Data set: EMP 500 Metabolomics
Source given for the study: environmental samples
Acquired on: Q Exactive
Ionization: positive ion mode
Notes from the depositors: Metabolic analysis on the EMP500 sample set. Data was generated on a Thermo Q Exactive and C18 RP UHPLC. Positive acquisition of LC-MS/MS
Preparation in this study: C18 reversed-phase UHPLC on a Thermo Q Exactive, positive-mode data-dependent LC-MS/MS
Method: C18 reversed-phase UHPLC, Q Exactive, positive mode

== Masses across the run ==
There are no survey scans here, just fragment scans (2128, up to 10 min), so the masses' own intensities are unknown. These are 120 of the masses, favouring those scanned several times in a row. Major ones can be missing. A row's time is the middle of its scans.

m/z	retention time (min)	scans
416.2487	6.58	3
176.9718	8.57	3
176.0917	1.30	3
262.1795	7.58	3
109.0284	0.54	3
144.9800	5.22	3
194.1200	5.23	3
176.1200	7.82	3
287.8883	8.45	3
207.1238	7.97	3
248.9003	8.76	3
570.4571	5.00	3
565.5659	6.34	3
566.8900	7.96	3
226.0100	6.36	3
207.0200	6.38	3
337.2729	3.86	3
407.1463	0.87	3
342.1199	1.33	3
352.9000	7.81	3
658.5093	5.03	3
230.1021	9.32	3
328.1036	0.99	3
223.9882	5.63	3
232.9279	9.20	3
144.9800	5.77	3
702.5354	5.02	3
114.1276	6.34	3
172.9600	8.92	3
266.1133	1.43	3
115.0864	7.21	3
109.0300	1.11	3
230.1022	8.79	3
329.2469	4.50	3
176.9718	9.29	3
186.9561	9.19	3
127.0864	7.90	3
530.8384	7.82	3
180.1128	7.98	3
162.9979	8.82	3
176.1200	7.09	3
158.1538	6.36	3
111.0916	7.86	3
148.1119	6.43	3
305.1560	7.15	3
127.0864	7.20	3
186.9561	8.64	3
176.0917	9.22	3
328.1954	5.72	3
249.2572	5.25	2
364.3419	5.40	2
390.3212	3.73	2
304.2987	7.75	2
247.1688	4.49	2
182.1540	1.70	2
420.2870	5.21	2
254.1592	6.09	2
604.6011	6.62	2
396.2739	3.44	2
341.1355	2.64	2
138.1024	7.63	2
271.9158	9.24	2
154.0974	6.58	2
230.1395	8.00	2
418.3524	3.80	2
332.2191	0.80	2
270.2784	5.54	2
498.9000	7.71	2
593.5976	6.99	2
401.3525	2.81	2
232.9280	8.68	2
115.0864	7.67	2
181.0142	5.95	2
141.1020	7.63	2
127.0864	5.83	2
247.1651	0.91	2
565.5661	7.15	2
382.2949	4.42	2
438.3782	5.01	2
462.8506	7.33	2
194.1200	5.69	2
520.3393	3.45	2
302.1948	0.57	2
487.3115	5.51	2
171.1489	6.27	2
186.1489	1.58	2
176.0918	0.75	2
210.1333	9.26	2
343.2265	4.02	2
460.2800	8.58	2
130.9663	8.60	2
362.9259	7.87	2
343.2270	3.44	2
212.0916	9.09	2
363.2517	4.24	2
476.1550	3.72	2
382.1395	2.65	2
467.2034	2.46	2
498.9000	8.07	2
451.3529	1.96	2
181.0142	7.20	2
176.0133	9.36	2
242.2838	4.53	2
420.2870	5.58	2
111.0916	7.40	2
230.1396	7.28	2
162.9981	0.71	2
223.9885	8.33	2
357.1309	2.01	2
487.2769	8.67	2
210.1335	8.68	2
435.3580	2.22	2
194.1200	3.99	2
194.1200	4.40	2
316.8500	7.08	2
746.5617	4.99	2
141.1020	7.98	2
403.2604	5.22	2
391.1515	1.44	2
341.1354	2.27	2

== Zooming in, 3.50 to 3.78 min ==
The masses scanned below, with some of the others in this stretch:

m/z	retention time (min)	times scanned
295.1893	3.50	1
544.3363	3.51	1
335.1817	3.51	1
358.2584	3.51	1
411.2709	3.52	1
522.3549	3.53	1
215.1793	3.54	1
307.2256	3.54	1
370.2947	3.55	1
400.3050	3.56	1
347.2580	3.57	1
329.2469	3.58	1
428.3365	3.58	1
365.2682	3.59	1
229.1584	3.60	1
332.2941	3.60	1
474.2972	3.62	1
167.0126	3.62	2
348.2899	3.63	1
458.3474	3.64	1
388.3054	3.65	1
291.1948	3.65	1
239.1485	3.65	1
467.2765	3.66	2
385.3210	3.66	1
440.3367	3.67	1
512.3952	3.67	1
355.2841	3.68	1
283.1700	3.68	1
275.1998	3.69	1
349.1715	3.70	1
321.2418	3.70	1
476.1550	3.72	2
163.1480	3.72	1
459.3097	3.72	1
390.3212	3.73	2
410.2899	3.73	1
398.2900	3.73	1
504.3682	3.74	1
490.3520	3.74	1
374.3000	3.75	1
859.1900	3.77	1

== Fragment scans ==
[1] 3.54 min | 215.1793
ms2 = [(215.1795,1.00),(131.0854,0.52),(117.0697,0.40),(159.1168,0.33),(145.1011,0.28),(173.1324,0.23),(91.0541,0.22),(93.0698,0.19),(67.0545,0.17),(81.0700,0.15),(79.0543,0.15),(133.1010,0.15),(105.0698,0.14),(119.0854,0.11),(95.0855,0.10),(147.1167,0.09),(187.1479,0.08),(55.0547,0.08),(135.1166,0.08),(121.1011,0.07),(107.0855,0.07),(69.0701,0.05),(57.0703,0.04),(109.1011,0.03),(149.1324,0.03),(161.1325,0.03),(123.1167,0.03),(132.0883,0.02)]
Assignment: Ion formula C16H23+; adduct and structure open.
Peak assignments: 55.0547 = C4H7+; 57.0703 = C4H9+; 67.0545 = C5H7+; 69.0701 = C5H9+; 79.0543 = C6H7+; 81.0700 = C6H9+; 91.0541 = C7H7+; 93.0698 = C7H9+; 95.0855 = C7H11+; 105.0698 = C8H9+; 107.0855 = C8H11+; 109.1011 = C8H13+; 117.0697 = C9H9+ loss of C7H14; 119.0854 = C9H11+ loss of C7H12; 121.1011 = C9H13+ loss of C7H10; 123.1167 = C9H15+ loss of C7H8; 131.0854 = C10H11+ loss of C6H12; 133.1010 = C10H13+ loss of C6H10; 135.1166 = C10H15+ loss of C6H8; 145.1011 = C11H13+ loss of C5H10; 147.1167 = C11H15+ loss of C5H8; 149.1324 = C11H17+ loss of C5H6; 159.1168 = C12H15+ loss of C4H8; 161.1325 = C12H17+ loss of C4H6; 173.1324 = C13H17+ loss of C3H6; 187.1479 = C14H19+ loss of C2H4; 215.1795 = C16H23+ precursor

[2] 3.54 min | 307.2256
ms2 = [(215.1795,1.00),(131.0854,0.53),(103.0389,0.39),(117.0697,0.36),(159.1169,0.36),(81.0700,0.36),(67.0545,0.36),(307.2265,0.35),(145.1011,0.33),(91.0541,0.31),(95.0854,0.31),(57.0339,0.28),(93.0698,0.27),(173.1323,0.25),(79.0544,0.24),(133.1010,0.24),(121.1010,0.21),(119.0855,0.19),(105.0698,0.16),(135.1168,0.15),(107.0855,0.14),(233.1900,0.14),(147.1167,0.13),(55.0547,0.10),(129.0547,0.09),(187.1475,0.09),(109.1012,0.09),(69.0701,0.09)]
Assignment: Tentatively the lipid MG 16:3 (C19H32O4, [M+H-H2O]+).
Peak assignments: 55.0547 = C4H7+; 57.0339 = C3H5O+; 67.0545 = C5H7+; 69.0701 = C5H9+; 79.0544 = C6H7+; 81.0700 = C6H9+; 91.0541 = C7H7+; 93.0698 = C7H9+; 95.0854 = C7H11+; 103.0389 = C4H7O3+; 105.0698 = C8H9+; 107.0855 = C8H11+; 109.1012 = C8H13+; 117.0697 = C9H9+; 119.0855 = C9H11+; 121.1010 = C9H13+; 129.0547 = C6H9O3+; 131.0854 = C10H11+; 133.1010 = C10H13+; 135.1168 = C10H15+; 145.1011 = C11H13+; 147.1167 = C11H15+; 159.1169 = C12H15+; 173.1323 = C13H17+; 187.1475 = C14H19+; 215.1795 = C16H23+ loss of C3H8O3; 233.1900 = C16H25O+ loss of C3H6O2; 307.2265 = C19H31O3+ precursor

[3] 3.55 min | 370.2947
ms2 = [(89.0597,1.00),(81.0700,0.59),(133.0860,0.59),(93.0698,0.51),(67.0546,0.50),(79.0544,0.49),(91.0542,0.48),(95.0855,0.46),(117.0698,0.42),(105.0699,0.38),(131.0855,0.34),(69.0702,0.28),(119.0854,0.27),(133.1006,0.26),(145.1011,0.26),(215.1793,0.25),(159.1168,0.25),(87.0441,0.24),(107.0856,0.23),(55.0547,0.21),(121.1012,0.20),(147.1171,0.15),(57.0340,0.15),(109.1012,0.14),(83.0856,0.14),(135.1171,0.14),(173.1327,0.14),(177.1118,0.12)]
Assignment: Ion C21H40NO4+, likely [M+NH4]+ of C21H36O4; structure open.
Peak assignments: 55.0547 = C4H7+; 57.0340 = C3H5O+; 67.0546 = C5H7+; 69.0702 = C5H9+; 79.0544 = C6H7+; 81.0700 = C6H9+; 83.0856 = C6H11+; 87.0441 = C4H7O2+; 91.0542 = C7H7+; 93.0698 = C7H9+; 95.0855 = C7H11+; 105.0699 = C8H9+; 107.0856 = C8H11+; 109.1012 = C8H13+; 117.0698 = C9H9+; 119.0854 = C9H11+; 121.1012 = C9H13+; 131.0855 = C10H11+; 133.1006 = C10H13+; 135.1171 = C10H15+; 145.1011 = C11H13+; 147.1171 = C11H15+; 159.1168 = C12H15+; 173.1327 = C13H17+

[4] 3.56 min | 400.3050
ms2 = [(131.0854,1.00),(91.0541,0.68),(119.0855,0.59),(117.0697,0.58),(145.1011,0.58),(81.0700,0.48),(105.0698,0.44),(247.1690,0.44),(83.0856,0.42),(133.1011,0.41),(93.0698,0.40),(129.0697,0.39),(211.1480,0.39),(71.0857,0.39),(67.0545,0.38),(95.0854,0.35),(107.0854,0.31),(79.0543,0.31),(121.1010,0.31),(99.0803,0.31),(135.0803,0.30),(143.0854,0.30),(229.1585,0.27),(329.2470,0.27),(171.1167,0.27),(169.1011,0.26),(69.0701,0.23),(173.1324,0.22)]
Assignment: Ion C22H42NO5+, likely [M+NH4]+ of C22H38O5; structure open.
Peak assignments: 67.0545 = C5H7+; 69.0701 = C5H9+; 71.0857 = C5H11+; 79.0543 = C6H7+; 81.0700 = C6H9+; 83.0856 = C6H11+; 91.0541 = C7H7+; 93.0698 = C7H9+; 95.0854 = C7H11+; 99.0803 = C6H11O+; 105.0698 = C8H9+; 107.0854 = C8H11+; 117.0697 = C9H9+; 119.0855 = C9H11+; 121.1010 = C9H13+; 129.0697 = C10H9+; 131.0854 = C10H11+; 133.1011 = C10H13+; 135.0803 = C9H11O+; 143.0854 = C11H11+; 145.1011 = C11H13+; 169.1011 = C13H13+; 171.1167 = C13H15+; 173.1324 = C13H17+; 211.1480 = C16H19+; 329.2470 = C22H33O2+

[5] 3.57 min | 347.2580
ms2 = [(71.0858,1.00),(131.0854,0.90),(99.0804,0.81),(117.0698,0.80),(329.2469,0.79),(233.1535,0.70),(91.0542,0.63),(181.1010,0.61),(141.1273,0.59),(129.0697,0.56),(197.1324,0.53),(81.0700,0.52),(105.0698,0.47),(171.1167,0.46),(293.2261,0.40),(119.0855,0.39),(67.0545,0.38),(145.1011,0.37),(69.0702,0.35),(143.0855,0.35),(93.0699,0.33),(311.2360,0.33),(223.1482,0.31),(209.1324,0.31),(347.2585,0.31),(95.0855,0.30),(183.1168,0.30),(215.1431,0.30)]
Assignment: Ion formula C22H35O3+; adduct and structure open.
Peak assignments: 67.0545 = C5H7+; 69.0702 = C5H9+; 71.0858 = C5H11+; 81.0700 = C6H9+; 91.0542 = C7H7+; 93.0699 = C7H9+; 95.0855 = C7H11+; 99.0804 = C6H11O+; 105.0698 = C8H9+; 117.0698 = C9H9+; 119.0855 = C9H11+; 129.0697 = C10H9+; 131.0854 = C10H11+; 141.1273 = C9H17O+; 143.0855 = C11H11+; 145.1011 = C11H13+; 171.1167 = C13H15+; 181.1010 = C14H13+; 183.1168 = C14H15+; 215.1431 = C15H19O+; 233.1535 = C15H21O2+; 293.2261 = C22H29+ loss of 3 H2O; 311.2360 = C22H31O+ loss of 2 H2O; 329.2469 = C22H33O2+ loss of H2O; 347.2585 = C22H35O3+ precursor

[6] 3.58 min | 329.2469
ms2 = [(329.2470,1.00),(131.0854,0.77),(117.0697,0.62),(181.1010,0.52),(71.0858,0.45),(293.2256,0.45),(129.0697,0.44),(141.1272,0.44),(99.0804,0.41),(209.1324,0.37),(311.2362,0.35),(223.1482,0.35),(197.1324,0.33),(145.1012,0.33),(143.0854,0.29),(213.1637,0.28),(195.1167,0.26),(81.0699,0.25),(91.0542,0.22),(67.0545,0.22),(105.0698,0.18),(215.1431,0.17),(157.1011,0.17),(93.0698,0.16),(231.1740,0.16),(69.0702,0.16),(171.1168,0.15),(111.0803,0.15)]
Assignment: Ion formula C22H33O2+; adduct and structure open.
Peak assignments: 67.0545 = C5H7+; 69.0702 = C5H9+; 71.0858 = C5H11+; 81.0699 = C6H9+; 91.0542 = C7H7+; 93.0698 = C7H9+; 99.0804 = C6H11O+; 105.0698 = C8H9+; 111.0803 = C7H11O+; 117.0697 = C9H9+; 129.0697 = C10H9+; 131.0854 = C10H11+; 141.1272 = C9H17O+; 143.0854 = C11H11+; 145.1012 = C11H13+; 157.1011 = C12H13+; 171.1168 = C13H15+; 197.1324 = C15H17+; 213.1637 = C16H21+; 215.1431 = C15H19O+; 231.1740 = C16H23O+ loss of C6H10O; 293.2256 = C22H29+ loss of 2 H2O; 311.2362 = C22H31O+ loss of H2O; 329.2470 = C22H33O2+ precursor

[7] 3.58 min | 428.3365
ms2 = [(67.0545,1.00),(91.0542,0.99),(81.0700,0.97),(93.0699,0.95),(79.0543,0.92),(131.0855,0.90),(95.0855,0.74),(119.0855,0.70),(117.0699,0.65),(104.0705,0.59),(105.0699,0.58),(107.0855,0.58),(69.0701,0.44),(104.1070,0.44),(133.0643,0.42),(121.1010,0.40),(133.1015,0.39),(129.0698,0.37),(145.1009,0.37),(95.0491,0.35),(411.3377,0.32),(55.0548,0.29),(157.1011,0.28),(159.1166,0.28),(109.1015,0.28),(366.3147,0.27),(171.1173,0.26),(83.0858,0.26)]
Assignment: Ion formula C24H46NO5+; adduct and structure open. This scan alone may not settle the call.
Peak assignments: 55.0548 = C4H7+; 67.0545 = C5H7+; 69.0701 = C5H9+; 79.0543 = C6H7+; 81.0700 = C6H9+; 83.0858 = C6H11+; 91.0542 = C7H7+; 93.0699 = C7H9+; 95.0491 = C6H7O+; 95.0855 = C7H11+; 105.0699 = C8H9+; 107.0855 = C8H11+; 109.1015 = C8H13+; 117.0699 = C9H9+; 119.0855 = C9H11+; 121.1010 = C9H13+; 129.0698 = C10H9+; 131.0855 = C10H11+; 133.0643 = C9H9O+; 133.1015 = C10H13+; 145.1009 = C11H13+; 157.1011 = C12H13+; 159.1166 = C12H15+; 171.1173 = C13H15+

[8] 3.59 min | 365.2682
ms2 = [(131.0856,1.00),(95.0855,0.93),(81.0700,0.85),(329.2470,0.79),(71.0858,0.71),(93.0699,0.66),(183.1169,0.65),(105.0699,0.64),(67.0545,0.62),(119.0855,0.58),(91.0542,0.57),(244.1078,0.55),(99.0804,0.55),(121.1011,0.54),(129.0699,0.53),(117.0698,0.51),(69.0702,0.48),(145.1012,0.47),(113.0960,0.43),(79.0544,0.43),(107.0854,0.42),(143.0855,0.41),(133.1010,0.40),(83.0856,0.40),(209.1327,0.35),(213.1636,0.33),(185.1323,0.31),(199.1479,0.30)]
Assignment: Ion C22H37O4+, likely [M+H]+ of C22H36O4; structure open.
Peak assignments: 67.0545 = C5H7+; 69.0702 = C5H9+; 71.0858 = C5H11+; 79.0544 = C6H7+; 81.0700 = C6H9+; 83.0856 = C6H11+; 91.0542 = C7H7+; 93.0699 = C7H9+; 95.0855 = C7H11+; 99.0804 = C6H11O+; 105.0699 = C8H9+; 107.0854 = C8H11+; 113.0960 = C7H13O+; 117.0698 = C9H9+; 119.0855 = C9H11+; 121.1011 = C9H13+; 129.0699 = C10H9+; 131.0856 = C10H11+; 133.1010 = C10H13+; 143.0855 = C11H11+; 145.1012 = C11H13+; 183.1169 = C14H15+; 185.1323 = C14H17+; 199.1479 = C15H19+; 329.2470 = C22H33O2+ loss of 2 H2O

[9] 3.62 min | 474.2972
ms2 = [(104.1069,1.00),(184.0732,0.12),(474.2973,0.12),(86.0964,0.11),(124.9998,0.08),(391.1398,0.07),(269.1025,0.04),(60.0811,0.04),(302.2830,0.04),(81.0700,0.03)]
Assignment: Tentative composition C24H45NO6P+.
Peak assignments: 86.0964 = C5H12N+; 104.1069 = C5H14NO+; 124.9998 = C2H6O4P+; 184.0732 = C5H15NO4P+; 474.2973 = C24H45NO6P+ precursor

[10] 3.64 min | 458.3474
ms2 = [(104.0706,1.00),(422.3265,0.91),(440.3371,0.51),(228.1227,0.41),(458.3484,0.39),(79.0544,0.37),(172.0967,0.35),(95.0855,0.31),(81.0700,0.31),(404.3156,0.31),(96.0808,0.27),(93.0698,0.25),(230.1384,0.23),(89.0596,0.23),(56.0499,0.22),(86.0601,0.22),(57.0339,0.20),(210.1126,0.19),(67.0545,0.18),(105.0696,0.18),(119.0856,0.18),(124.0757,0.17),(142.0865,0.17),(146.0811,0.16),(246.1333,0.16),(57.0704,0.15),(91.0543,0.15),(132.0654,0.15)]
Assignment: Tentative composition C25H48NO6+.
Peak assignments: 56.0499 = C3H6N+; 57.0339 = C3H5O+; 57.0704 = C4H9+; 67.0545 = C5H7+; 79.0544 = C6H7+; 81.0700 = C6H9+; 86.0601 = C4H8NO+; 91.0543 = C7H7+; 93.0698 = C7H9+; 95.0855 = C7H11+; 96.0808 = C6H10N+; 104.0706 = C4H10NO2+; 105.0696 = C8H9+; 119.0856 = C9H11+; 124.0757 = C7H10NO+; 132.0654 = C5H10NO3+; 142.0865 = C7H12NO2+; 146.0811 = C6H12NO3+; 172.0967 = C8H14NO3+; 210.1126 = C11H16NO3+; 228.1227 = C11H18NO4+; 230.1384 = C11H20NO4+; 246.1333 = C11H20NO5+; 404.3156 = C25H42NO3+ loss of 3 H2O; 422.3265 = C25H44NO4+ loss of 2 H2O; 440.3371 = C25H46NO5+ loss of H2O; 458.3484 = C25H48NO6+ precursor

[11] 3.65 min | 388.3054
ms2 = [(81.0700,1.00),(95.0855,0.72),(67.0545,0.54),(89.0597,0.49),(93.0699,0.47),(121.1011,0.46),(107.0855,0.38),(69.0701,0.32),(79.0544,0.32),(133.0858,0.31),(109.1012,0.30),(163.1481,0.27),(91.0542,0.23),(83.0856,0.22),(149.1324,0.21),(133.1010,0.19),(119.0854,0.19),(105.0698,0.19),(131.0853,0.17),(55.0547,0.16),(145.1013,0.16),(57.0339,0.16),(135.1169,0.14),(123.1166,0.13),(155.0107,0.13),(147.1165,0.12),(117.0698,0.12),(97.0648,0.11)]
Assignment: Ion C21H42NO5+, likely [M+NH4]+ of C21H38O5; structure open.
Peak assignments: 55.0547 = C4H7+; 57.0339 = C3H5O+; 67.0545 = C5H7+; 69.0701 = C5H9+; 79.0544 = C6H7+; 81.0700 = C6H9+; 83.0856 = C6H11+; 91.0542 = C7H7+; 93.0699 = C7H9+; 95.0855 = C7H11+; 97.0648 = C6H9O+; 105.0698 = C8H9+; 107.0855 = C8H11+; 109.1012 = C8H13+; 117.0698 = C9H9+; 119.0854 = C9H11+; 121.1011 = C9H13+; 123.1166 = C9H15+; 131.0853 = C10H11+; 133.1010 = C10H13+; 135.1169 = C10H15+; 145.1013 = C11H13+; 147.1165 = C11H15+; 149.1324 = C11H17+; 163.1481 = C12H19+

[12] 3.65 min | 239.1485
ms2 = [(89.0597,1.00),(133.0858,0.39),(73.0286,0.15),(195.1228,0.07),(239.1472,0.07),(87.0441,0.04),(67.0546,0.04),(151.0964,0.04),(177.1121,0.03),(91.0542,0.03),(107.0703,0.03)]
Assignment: [M+H]+ of C10H22O6, probably pentaethylene glycol, OCCOCCOCCOCCOCCO. Class: Organooxygen compounds.
Peak assignments: 67.0546 = C5H7+; 73.0286 = C3H5O2+; 87.0441 = C4H7O2+; 89.0597 = C4H9O2+ from *CCOCCO; 133.0858 = C6H13O3+ from *CCOCCOCCO; 195.1228 = C8H19O5+ loss of C2H4O; 239.1472 = C10H23O6+ precursor
Candidates for C10H22O6 [M+H]+, with the chance of each: pentaethylene glycol, OCCOCCOCCOCCOCCO: 86%; not listed: 14%

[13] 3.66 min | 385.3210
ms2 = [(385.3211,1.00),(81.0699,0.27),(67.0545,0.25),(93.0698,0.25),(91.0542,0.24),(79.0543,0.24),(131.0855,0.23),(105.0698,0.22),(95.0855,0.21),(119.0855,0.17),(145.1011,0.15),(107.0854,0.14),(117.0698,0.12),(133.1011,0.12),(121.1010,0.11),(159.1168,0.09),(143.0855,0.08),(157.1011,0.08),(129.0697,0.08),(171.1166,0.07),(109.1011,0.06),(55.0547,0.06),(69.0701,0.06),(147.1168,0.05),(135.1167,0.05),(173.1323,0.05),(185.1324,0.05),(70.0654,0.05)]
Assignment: Tentative formulas, best first: C25H41N2O+, score 0.58. The first would be C25H40N2O as [M+H]+. Under C25H41N2O+: fragments: 185.1324 C14H17+, 173.1323 C13H17+, 171.1166 C13H15+, 159.1168 C12H15+, 157.1011 C12H13+, 147.1168 C11H15+, 145.1011 C11H13+, 143.0855 C11H11+, 135.1167 C10H15+, 133.1011 C10H13+, 131.0855 C10H11+, 129.0697 C10H9+, 121.1010 C9H13+, 119.0855 C9H11+, 117.0698 C9H9+, 109.1011 C8H13+, 107.0854 C8H11+, 105.0698 C8H9+, 95.0855 C7H11+, 93.0698 C7H9+, 91.0542 C7H7+, 81.0699 C6H9+, 79.0543 C6H7+, 70.0654 C4H8N+, 69.0701 C5H9+, 67.0545 C5H7+, 55.0547 C4H7+.

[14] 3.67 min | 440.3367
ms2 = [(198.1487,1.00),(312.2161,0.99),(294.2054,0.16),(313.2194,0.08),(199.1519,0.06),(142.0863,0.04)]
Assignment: Ion formula C25H46NO5+; adduct and structure open. This scan alone may not settle the call.
Peak assignments: 198.1487 = C11H20NO2+; 294.2054 = C17H28NO3+; 312.2161 = C17H30NO4+

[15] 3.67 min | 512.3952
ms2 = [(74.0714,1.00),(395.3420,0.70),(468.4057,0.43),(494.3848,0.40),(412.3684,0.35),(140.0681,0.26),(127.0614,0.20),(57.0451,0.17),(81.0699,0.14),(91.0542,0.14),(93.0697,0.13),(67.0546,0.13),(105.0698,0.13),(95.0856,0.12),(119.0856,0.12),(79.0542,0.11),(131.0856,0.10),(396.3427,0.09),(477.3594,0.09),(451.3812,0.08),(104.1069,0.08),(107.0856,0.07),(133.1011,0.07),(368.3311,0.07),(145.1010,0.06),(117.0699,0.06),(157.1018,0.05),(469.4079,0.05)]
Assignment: Precursor loses H2O to 494.3848, CO2 to 468.4057. Low-mass fragments fit 157.1018 C12H13+, 145.1010 C11H13+, 133.1011 C10H13+, 131.0856 C10H11+, 119.0856 C9H11+, 117.0699 C9H9+, 107.0856 C8H11+, 105.0698 C8H9+, 104.1069 C5H14NO+, 95.0856 C7H11+, 93.0697 C7H9+, 91.0542 C7H7+, 81.0699 C6H9+, 79.0542 C6H7+, 74.0714 C2H8N3+, 67.0546 C5H7+, 57.0451 C2H5N2+. Tentative formulas, best first: C30H50N5O2+, score 0.09.

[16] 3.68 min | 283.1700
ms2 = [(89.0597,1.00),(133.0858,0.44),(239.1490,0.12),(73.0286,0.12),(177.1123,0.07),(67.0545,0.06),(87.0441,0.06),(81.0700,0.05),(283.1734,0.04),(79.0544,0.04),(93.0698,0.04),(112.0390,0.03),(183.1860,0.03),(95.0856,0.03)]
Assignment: Low-mass fragments fit 133.0858 C6H13O3+, 89.0597 C4H9O2+, 87.0441 C4H7O2+, 73.0286 C3H5O2+, 67.0545 C5H7+.

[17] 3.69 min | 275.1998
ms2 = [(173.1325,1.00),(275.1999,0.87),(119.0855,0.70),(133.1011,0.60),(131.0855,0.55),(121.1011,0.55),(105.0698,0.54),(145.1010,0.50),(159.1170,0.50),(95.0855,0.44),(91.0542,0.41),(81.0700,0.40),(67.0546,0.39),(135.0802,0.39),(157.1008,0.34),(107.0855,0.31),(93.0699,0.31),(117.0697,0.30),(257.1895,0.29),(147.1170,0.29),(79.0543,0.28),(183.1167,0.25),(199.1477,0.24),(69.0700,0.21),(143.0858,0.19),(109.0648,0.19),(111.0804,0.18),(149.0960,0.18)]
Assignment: Ion formula C18H27O2+; adduct and structure open. Class: Prenol lipids.
Peak assignments: 67.0546 = C5H7+; 69.0700 = C5H9+; 79.0543 = C6H7+; 81.0700 = C6H9+; 91.0542 = C7H7+; 93.0699 = C7H9+; 95.0855 = C7H11+; 105.0698 = C8H9+; 107.0855 = C8H11+; 109.0648 = C7H9O+; 111.0804 = C7H11O+; 117.0697 = C9H9+; 119.0855 = C9H11+; 121.1011 = C9H13+; 131.0855 = C10H11+; 133.1011 = C10H13+; 135.0802 = C9H11O+; 143.0858 = C11H11+; 145.1010 = C11H13+; 147.1170 = C11H15+; 149.0960 = C10H13O+; 157.1008 = C12H13+; 159.1170 = C12H15+; 173.1325 = C13H17+; 199.1477 = C15H19+ loss of C3H8O2; 257.1895 = C18H25O+ loss of H2O; 275.1999 = C18H27O2+ precursor

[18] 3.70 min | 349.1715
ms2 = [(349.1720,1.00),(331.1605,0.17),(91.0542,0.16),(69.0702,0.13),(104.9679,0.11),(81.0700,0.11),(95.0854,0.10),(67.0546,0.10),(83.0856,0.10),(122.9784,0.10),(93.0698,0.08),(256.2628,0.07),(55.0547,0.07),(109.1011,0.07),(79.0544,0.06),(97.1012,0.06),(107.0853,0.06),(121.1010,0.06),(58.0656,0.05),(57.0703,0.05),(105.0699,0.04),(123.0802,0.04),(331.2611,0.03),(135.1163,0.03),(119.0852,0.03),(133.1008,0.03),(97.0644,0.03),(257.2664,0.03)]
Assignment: Precursor loses H2O to 331.1605. Tentative formulas, best first: C22H22FN2O+, score 0.69; C13H25N4O7+, score 0.26. The first would be C22H21FN2O as [M+H]+. Under C22H22FN2O+: peaks explained: 331.1605 C22H20FN2+, 135.1163 C10H15+, 133.1008 C10H13+, 123.0802 C8H11O+, 121.1010 C9H13+, 119.0852 C9H11+, 109.1011 C8H13+, 107.0853 C8H11+, 105.0699 C8H9+, 97.1012 C7H13+, 97.0644 C6H9O+, 95.0854 C7H11+, 93.0698 C7H9+, 91.0542 C7H7+, 83.0856 C6H11+, 81.0700 C6H9+, 69.0702 C5H9+, 67.0546 C5H7+, 58.0656 C3H8N+, 57.0703 C4H9+, 55.0547 C4H7+.

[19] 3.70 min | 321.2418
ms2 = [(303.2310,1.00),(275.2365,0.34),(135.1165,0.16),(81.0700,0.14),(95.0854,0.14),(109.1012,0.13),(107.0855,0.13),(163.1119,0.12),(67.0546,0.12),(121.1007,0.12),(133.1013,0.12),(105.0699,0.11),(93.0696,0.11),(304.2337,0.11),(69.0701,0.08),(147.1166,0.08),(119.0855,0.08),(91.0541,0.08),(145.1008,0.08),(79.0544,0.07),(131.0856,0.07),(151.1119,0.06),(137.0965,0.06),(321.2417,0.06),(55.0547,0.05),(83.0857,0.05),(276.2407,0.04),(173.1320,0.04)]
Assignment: [M+H]+ of C20H32O3; a weak lead is 12,15-Epoxy-13,14-dimethyloctadeca-12,14,16-trienoic acid, CC=Cc1oc(CCCCCCCCCCC(=O)O)c(C)c1C or something close to it.
Peak assignments: 55.0547 = C4H7+; 67.0546 = C5H7+; 69.0701 = C5H9+; 79.0544 = C6H7+; 81.0700 = C6H9+; 83.0857 = C6H11+; 91.0541 = C7H7+; 93.0696 = C7H9+; 95.0854 = C7H11+; 105.0699 = C8H9+; 107.0855 = C8H11+; 109.1012 = C8H13+; 119.0855 = C9H11+; 121.1007 = C9H13+; 131.0856 = C10H11+; 133.1013 = C10H13+; 135.1165 = C10H15+; 137.0965 = C9H13O+; 145.1008 = C11H13+; 147.1166 = C11H15+; 151.1119 = C10H15O+; 163.1119 = C11H15O+; 173.1320 = C13H17+; 275.2365 = C19H31O+ loss of CH2O2; 303.2310 = C20H31O2+ loss of H2O; 321.2417 = C20H33O3+ precursor

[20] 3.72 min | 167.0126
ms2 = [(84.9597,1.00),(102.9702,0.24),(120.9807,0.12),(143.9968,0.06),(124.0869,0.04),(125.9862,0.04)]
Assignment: Likely inorganic or metal-containing ion.

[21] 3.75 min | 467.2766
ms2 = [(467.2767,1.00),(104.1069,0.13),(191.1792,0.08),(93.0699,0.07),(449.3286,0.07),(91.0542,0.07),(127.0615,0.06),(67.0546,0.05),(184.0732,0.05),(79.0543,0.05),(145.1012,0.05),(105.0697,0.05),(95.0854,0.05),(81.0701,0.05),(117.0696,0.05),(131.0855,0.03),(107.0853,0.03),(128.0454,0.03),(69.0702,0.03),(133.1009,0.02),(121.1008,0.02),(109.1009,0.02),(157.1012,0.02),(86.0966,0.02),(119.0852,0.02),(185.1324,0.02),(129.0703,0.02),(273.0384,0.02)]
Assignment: Low-mass fragments fit 157.1012 C12H13+, 145.1012 C11H13+, 133.1009 C10H13+, 131.0855 C10H11+, 129.0703 C10H9+, 121.1008 C9H13+, 119.0852 C9H11+, 117.0696 C9H9+, 109.1009 C8H13+, 107.0853 C8H11+, 105.0697 C8H9+, 104.1069 C5H14NO+, 95.0854 C7H11+, 93.0699 C7H9+, 91.0542 C7H7+, 86.0966 C5H12N+, 81.0701 C6H9+, 79.0543 C6H7+, 69.0702 C5H9+, 67.0546 C5H7+.

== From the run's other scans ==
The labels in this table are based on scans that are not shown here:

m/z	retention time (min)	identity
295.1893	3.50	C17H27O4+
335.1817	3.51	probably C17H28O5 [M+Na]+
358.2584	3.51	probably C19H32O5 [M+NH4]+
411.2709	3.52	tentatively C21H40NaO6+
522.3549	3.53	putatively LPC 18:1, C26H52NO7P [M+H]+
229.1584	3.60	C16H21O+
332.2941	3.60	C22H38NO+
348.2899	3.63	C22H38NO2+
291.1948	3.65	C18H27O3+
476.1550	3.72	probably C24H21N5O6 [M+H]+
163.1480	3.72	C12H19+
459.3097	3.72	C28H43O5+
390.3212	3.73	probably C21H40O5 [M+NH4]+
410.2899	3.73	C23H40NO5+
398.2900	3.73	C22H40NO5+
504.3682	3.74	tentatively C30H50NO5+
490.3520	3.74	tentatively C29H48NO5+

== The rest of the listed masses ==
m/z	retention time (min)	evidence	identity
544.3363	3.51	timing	probably [M+Na]+ of the molecule that gives 522.3549 (putatively LPC 18:1)
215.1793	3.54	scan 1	C16H23+
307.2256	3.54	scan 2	tentatively MG 16:3, C19H32O4 [M+H-H2O]+
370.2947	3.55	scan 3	probably C21H36O4 [M+NH4]+
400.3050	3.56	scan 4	probably C22H38O5 [M+NH4]+
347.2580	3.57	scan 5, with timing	probably [M+H-H2O]+ of the molecule that gives 365.2682 (C22H36O4)
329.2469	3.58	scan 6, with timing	probably [M+H-2H2O]+ of the molecule that gives 365.2682 (C22H36O4)
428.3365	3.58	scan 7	probably C24H46NO5+
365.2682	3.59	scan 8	probably C22H36O4 [M+H]+
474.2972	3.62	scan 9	tentatively C24H45NO6P+
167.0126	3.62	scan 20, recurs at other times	probably an inorganic or metal-containing ion (perhaps background, or a peak's tail)
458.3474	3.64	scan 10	tentatively C25H48NO6+
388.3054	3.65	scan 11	probably C21H38O5 [M+NH4]+
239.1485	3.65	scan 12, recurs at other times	likely pentaethylene glycol, C10H22O6 [M+H]+, usually a lab contaminant (perhaps background, or a peak's tail)
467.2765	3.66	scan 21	no label
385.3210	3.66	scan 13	no label
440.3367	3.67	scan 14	probably C25H46NO5+
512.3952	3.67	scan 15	no label
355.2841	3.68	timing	probably [M+H-H2O]+ of the molecule that gives 390.3212 (C21H40O5)
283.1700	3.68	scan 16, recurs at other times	no label (perhaps background, or a peak's tail)
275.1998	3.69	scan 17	C18H27O2+
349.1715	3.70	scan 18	no label
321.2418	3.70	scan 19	tentatively 12,15-Epoxy-13,14-dimethyloctadeca-12,14,16-trienoic acid or an isomer, C20H32O3 [M+H]+
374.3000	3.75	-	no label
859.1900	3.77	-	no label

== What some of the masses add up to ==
- At 3.53 min, 2 masses probably come from one molecule, putatively LPC 18:1 (C26H52NO7P): 522.3549 [M+H]+ and 544.3363 [M+Na]+.
- At 3.59 min, 3 masses probably come from one molecule, C22H36O4: 365.2682 [M+H]+, 347.2580 [M+H-H2O]+ and 329.2469 [M+H-2H2O]+.
- At 3.73 min, 2 masses probably come from one molecule, C21H40O5: 390.3212 [M+NH4]+ and 355.2841 [M+H-H2O]+.